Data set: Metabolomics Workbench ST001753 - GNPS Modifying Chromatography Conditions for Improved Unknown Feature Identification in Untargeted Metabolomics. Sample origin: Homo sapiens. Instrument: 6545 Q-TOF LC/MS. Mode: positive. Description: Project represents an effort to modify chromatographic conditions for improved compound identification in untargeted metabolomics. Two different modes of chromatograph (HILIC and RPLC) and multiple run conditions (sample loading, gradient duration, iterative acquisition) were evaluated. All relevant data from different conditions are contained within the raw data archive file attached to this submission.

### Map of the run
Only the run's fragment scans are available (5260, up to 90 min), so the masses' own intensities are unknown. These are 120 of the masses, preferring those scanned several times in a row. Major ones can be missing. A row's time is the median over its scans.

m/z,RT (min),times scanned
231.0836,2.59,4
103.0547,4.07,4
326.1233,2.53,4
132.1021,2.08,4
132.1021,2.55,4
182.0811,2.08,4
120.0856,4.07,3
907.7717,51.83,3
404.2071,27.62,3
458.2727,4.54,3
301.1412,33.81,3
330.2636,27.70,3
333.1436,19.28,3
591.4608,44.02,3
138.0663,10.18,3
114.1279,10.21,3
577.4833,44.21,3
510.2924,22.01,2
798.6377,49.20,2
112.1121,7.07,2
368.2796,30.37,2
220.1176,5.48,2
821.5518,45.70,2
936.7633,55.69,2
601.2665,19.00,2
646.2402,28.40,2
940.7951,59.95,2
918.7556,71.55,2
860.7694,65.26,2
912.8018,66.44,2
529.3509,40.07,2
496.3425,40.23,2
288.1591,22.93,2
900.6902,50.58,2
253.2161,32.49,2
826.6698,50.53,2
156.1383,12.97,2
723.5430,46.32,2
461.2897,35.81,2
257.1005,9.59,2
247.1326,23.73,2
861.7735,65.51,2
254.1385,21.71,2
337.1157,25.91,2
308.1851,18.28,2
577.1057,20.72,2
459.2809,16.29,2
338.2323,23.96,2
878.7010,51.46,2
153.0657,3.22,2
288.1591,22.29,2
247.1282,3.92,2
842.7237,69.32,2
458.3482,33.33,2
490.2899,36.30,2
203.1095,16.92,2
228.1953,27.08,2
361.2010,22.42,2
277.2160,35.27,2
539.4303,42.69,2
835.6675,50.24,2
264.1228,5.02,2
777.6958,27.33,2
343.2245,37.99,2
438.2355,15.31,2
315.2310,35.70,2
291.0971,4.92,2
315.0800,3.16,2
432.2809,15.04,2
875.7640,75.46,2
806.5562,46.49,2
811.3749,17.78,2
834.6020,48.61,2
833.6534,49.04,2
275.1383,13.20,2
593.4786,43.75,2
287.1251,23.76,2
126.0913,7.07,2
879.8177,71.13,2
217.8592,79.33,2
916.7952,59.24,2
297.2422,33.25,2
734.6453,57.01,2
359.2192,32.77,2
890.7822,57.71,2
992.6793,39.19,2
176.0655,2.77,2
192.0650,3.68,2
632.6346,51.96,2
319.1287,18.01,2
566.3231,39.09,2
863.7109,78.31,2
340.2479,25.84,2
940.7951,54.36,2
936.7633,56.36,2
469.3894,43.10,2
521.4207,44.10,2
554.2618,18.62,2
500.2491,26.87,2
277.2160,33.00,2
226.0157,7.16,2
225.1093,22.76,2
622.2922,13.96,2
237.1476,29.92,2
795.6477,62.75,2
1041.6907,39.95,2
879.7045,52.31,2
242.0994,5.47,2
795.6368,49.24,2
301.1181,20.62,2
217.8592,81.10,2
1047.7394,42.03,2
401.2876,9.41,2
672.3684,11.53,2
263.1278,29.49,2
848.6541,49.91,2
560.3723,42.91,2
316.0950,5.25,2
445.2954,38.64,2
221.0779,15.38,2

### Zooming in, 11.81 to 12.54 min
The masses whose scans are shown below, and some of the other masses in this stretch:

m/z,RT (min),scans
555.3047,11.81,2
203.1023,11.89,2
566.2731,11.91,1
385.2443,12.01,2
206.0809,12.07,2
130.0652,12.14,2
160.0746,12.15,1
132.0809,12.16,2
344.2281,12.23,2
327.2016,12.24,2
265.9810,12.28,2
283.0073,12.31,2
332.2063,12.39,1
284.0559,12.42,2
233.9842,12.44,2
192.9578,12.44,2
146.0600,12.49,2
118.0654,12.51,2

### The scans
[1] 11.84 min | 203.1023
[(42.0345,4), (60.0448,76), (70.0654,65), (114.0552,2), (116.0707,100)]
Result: [M+H]+ of C8H14N2O4; probably Ser-Pro, NC(CO)C(=O)N1CCCC1C(=O)O or a near isomer.
Fragment ions: 42.0345: C2H4N+ | 60.0448: C2H6NO+ | 70.0654: C4H8N+ | 116.0707: C5H10NO2+ loss of C3H5NO2

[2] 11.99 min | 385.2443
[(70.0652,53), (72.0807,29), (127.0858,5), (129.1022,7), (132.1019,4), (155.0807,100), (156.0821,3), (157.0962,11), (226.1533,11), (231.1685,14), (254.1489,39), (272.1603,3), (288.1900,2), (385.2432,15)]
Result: Ion C18H33N4O5+, likely [M+H]+ of C18H32N4O5; structure open. Class: Polypeptides.
Candidates for C18H32N4O5 [M+H]+, with the chance of each: CC(C)CC(NC(=O)C(NC(=O)CNC(=O)C1CCCN1)C(C)C)C(=O)O (in silico): 10% | CCC(C)C(NC(=O)C(NC(=O)CNC(=O)C1CCCN1)C(C)C)C(=O)O (in silico): 7% | other: 83%
Fragment ions: 70.0652: C4H8N+ | 72.0807: C4H10N+ | 127.0858: C6H11N2O+ | 129.1022: C6H13N2O+ | 155.0807: C7H11N2O2+ | 157.0962: C7H13N2O2+ | 254.1489: C12H20N3O3+ | 385.2432: C18H33N4O5+ precursor

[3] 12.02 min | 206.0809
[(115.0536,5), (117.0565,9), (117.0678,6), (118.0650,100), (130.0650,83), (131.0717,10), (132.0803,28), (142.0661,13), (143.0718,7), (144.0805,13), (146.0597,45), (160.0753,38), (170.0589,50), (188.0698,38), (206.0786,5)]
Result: Level 2: Indolelactic acid | C11H11NO3 | [M+H]+ | O=C(O)C(O)Cc1c[nH]c2ccccc12.
Fragment ions: 115.0536: C9H7+ loss of C2H5NO3 | 118.0650: C8H8N+ loss of C3H4O3 | 130.0650: C9H8N+ indolylmethyl (quinolinium) | 131.0717: C9H9N+• | 132.0803: C9H10N+ loss of C2H2O3 | 144.0805: C10H10N+ loss of CH2O3 | 146.0597: C9H8NO+ loss of C2H4O2 | 160.0753: C10H10NO+ loss of CH2O2 | 170.0589: C11H8NO+ loss of 2 H2O | 188.0698: C11H10NO2+ loss of H2O | 206.0786: C11H12NO3+ precursor

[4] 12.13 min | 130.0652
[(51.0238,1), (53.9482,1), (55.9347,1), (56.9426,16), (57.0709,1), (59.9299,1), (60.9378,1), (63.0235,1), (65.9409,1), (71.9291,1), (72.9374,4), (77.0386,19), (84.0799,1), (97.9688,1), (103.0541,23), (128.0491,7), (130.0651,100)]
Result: Ion formula C9H8N+; adduct and structure open. Possibly formed in the source.
Fragment ions: 51.0238: C4H3+ loss of C5H5N | 77.0386: C6H5+ loss of C3H3N | 103.0541: C8H7+ loss of HCN | 130.0651: C9H8N+ precursor

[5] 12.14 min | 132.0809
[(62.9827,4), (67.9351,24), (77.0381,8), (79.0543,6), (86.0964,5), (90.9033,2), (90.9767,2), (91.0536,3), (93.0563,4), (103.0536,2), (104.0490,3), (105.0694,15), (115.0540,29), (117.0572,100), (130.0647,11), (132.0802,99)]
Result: Ion formula C9H10N+; adduct and structure open. Possibly formed in the source.
Fragment ions: 77.0381: C6H5+ loss of C3H5N | 79.0543: C6H7+ loss of C3H3N | 105.0694: C8H9+ loss of HCN | 115.0540: C9H7+ loss of NH3 | 117.0572: C8H7N+• | 132.0802: C9H10N+ precursor

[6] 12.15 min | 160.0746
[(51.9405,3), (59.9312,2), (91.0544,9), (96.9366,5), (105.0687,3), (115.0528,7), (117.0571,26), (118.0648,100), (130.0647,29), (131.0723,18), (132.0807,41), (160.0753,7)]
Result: Ion formula C10H10NO+; adduct and structure open. Class: Indoles and derivatives.
Fragment ions: 91.0544: C7H7+ loss of C3H3NO | 117.0571: C8H7N+• | 118.0648: C8H8N+ loss of C2H2O | 130.0647: C9H8N+ loss of CH2O | 131.0723: C9H9N+• | 132.0807: C9H10N+ loss of CO | 160.0753: C10H10NO+ precursor

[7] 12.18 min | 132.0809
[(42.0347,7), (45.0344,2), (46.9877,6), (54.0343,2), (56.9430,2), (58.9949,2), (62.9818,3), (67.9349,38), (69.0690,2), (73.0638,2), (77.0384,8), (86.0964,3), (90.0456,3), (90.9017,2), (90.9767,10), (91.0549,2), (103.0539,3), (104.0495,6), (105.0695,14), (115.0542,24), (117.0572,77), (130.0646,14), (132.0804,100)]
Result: Ion formula C9H10N+; adduct and structure open. Possibly formed in the source.
Fragment ions: 42.0347: C2H4N+ loss of C7H6 | 77.0384: C6H5+ loss of C3H5N | 103.0539: C8H7+ loss of CH3N | 104.0495: C7H6N+ loss of C2H4 | 105.0695: C8H9+ loss of HCN | 115.0542: C9H7+ loss of NH3 | 117.0572: C8H7N+• | 132.0804: C9H10N+ precursor

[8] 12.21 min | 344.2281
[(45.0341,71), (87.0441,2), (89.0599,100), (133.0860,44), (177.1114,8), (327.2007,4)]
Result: C14H30O8, seen as [M+NH4]+; assigned to heptaethylene glycol, OCCOCCOCCOCCOCCOCCOCCO.
Candidates for C14H30O8 [M+NH4]+, with the chance of each: heptaethylene glycol, OCCOCCOCCOCCOCCOCCOCCO: 96% | other: 4%
Fragment ions: 45.0341: C2H5O+ | 89.0599: C4H9O2+ | 133.0860: C6H13O3+ | 177.1114: C8H17O4+ | 327.2007: C14H31O8+ loss of NH3

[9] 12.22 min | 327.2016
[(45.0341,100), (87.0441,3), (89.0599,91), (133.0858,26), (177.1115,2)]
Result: Elutes with scan 8, and the two masses fit one molecule, C14H30O8, as [M+NH4]+ there and [M+H]+ here. C14H30O8, seen as [M+H]+; assigned to heptaethylene glycol, OCCOCCOCCOCCOCCOCCOCCO. Class: Organooxygen compounds.
Candidates for C14H30O8 [M+H]+, with the chance of each: heptaethylene glycol, OCCOCCOCCOCCOCCOCCOCCO: 92% | other: 8%
Fragment ions: 45.0341: C2H5O+ | 89.0599: C4H9O2+ | 133.0858: C6H13O3+

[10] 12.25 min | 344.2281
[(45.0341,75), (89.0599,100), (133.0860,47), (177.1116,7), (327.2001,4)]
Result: C14H30O8, seen as [M+NH4]+; assigned to heptaethylene glycol, OCCOCCOCCOCCOCCOCCOCCO.
Candidates for C14H30O8 [M+NH4]+, with the chance of each: heptaethylene glycol, OCCOCCOCCOCCOCCOCCOCCO: 96% | other: 4%
Fragment ions: 45.0341: C2H5O+ | 89.0599: C4H9O2+ | 133.0860: C6H13O3+ | 177.1116: C8H17O4+ | 327.2001: C14H31O8+ loss of NH3

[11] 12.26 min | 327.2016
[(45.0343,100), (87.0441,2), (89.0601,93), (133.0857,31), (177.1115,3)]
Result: Comes out with scan 8, and the two masses fit one molecule, C14H30O8, as [M+NH4]+ there and [M+H]+ here. C14H30O8, seen as [M+H]+; assigned to heptaethylene glycol, OCCOCCOCCOCCOCCOCCOCCO.
Candidates for C14H30O8 [M+H]+, with the chance of each: heptaethylene glycol, OCCOCCOCCOCCOCCOCCOCCO: 92% | other: 8%
Fragment ions: 45.0343: C2H5O+ | 89.0601: C4H9O2+ | 133.0857: C6H13O3+

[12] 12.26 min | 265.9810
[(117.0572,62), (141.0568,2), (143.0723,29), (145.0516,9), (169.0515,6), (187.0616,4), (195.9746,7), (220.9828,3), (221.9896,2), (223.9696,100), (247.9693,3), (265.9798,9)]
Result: Tentative composition C11H9BrNO2+.
Fragment ions: 117.0572: C8H7N+• | 143.0723: C10H9N+• | 195.9746: C8H7BrN+ loss of C3H2O2 | 223.9696: C9H7BrNO+ loss of C2H2O | 265.9798: C11H9BrNO2+ precursor

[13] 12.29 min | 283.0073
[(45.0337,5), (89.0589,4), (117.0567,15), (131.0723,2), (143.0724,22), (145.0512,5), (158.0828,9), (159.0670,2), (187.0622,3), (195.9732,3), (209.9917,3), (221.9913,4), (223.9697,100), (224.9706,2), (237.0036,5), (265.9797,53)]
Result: Tentatively 5-Bromo-tryptophan, NC(Cc1c[nH]c2ccc(Br)cc12)C(=O)O or a related isomer (C11H11BrN2O2, [M+H]+).
Candidates for C11H11BrN2O2 [M+H]+, with the chance of each: 5-Bromo-tryptophan, NC(Cc1c[nH]c2ccc(Br)cc12)C(=O)O: 22% | 2-amino-3-(6-bromo-1H-indol-3-yl)propanoic acid, NC(Cc1c[nH]c2cc(Br)ccc12)C(=O)O: 18% | other: 60%
Fragment ions: 45.0337: C2H5O+ | 117.0567: C8H7N+• | 143.0724: C10H9N+• | 223.9697: C9H7BrNO+ loss of C2H5NO | 265.9797: C11H9BrNO2+ loss of NH3

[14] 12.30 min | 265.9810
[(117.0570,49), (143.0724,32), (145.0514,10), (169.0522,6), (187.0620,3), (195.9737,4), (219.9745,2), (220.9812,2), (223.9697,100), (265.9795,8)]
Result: Appears at about the same time as scan 13, and together they fit one molecule, C11H11BrN2O2, as [M+H]+ there and [M+H-NH3]+ here. The ion is then C11H9BrNO2+.
Fragment ions: 117.0570: C8H7N+• | 143.0724: C10H9N+• | 223.9697: C9H7BrNO+ loss of C2H2O | 265.9795: C11H9BrNO2+ precursor

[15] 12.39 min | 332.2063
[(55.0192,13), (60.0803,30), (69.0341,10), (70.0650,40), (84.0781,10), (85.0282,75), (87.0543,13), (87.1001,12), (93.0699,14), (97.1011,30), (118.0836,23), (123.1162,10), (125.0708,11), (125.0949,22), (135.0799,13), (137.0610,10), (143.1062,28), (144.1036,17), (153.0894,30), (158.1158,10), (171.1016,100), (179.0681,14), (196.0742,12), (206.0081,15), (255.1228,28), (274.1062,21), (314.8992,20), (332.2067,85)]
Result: acylcarnitine; CAR 9:1;O2; C16H29NO6; [M+H]+.
Fragment ions: 60.0803: C3H10N+ | 69.0341: C4H5O+ | 70.0650: C4H8N+ | 85.0282: C4H5O2+ | 93.0699: C7H9+ | 97.1011: C7H13+ | 123.1162: C9H15+ | 125.0949: C8H13O+ | 135.0799: C9H11O+ | 143.1062: C8H15O2+ | 171.1016: C9H15O3+ | 255.1228: C13H19O5+ | 332.2067: C16H30NO6+ precursor

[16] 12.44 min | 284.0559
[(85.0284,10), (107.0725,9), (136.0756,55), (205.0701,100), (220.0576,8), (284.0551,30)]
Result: [M+H]+ of C10H12F3NO3S; best candidate, uncertain: Cc1c(OCC(F)(F)F)ccnc1CS(C)(=O)=O.
Candidates for C10H12F3NO3S [M+H]+, with the chance of each: Cc1c(OCC(F)(F)F)ccnc1CS(C)(=O)=O: 56% | Cc1c(OCC(F)(F)F)ccnc1CS(=O)CO: 8% | other: 36%
Fragment ions: 85.0284: C4H5O2+ | 205.0701: C9H10F3NO+• | 220.0576: C9H9F3NO2+ loss of CH4OS | 284.0551: C10H13F3NO3S+ precursor

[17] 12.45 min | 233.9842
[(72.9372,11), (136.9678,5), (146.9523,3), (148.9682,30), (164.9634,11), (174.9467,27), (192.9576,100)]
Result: Likely inorganic or metal-containing ion.

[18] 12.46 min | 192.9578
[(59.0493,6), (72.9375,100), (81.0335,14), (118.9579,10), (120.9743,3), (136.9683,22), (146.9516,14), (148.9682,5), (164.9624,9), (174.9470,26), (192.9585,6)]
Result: Likely inorganic or metal-containing ion.

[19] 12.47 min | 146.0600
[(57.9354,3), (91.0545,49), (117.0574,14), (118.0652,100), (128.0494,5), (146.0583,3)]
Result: Ion formula C9H8NO+; adduct and structure open.
Fragment ions: 91.0545: C7H7+ loss of C2HNO | 117.0574: C8H7N+• | 118.0652: C8H8N+ loss of CO | 128.0494: C9H6N+ loss of H2O | 146.0583: C9H8NO+ precursor

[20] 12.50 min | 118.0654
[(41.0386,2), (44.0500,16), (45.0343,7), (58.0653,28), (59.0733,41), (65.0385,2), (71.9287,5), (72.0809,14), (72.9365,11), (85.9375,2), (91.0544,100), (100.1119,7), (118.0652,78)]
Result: Ion formula C8H8N+; adduct and structure open. Possibly formed in the source.

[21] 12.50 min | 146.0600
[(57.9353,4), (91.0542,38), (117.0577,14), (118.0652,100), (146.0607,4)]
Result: Ion formula C9H8NO+; adduct and structure open.
Fragment ions: 91.0542: C7H7+ loss of C2HNO | 117.0577: C8H7N+• | 118.0652: C8H8N+ loss of CO | 146.0607: C9H8NO+ precursor

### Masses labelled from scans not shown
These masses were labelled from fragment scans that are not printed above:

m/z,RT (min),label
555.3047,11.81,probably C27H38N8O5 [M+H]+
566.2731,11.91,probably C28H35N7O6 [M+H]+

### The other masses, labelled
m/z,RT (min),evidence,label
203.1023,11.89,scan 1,"likely Ser-Pro or an isomer, C8H14N2O4 [M+H]+"
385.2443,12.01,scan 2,probably C18H32N4O5 [M+H]+
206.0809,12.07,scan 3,"putatively Indolelactic acid, C11H11NO3 [M+H]+"
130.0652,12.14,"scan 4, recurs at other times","C9H8N+ (perhaps background, or a peak's tail)"
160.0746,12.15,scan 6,C10H10NO+
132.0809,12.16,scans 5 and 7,C9H10N+
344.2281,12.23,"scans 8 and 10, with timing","probably [M+NH4]+ of the molecule that gives 327.2016 (heptaethylene glycol), usually a lab contaminant"
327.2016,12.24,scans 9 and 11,"heptaethylene glycol, C14H30O8 [M+H]+, usually a lab contaminant"
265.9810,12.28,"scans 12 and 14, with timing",probably [M+H-NH3]+ of the molecule that gives 283.0073 (tentatively 5-Bromo-tryptophan or an isomer)
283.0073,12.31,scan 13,"tentatively 5-Bromo-tryptophan or an isomer, C11H11BrN2O2 [M+H]+"
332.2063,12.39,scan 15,"CAR 9:1;O2, C16H29NO6 [M+H]+"
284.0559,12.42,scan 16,"tentatively Cc1c(OCC(F)(F)F)ccnc1CS(C)(=O)=O, C10H12F3NO3S [M+H]+"
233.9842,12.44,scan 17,probably an inorganic or metal-containing ion
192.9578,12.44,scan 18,probably an inorganic or metal-containing ion
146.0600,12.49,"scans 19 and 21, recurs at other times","C9H8NO+ (perhaps background, or a peak's tail)"
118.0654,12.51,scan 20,probably C8H8N+

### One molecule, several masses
- At 12.24 min, 2 masses probably come from one molecule, heptaethylene glycol (C14H30O8), usually a lab contaminant: 327.2016 [M+H]+ and 344.2281 [M+NH4]+.
- At 12.31 min, 2 masses probably come from one molecule, tentatively 5-Bromo-tryptophan or an isomer (C11H11BrN2O2): 283.0073 [M+H]+ and 265.9810 [M+H-NH3]+.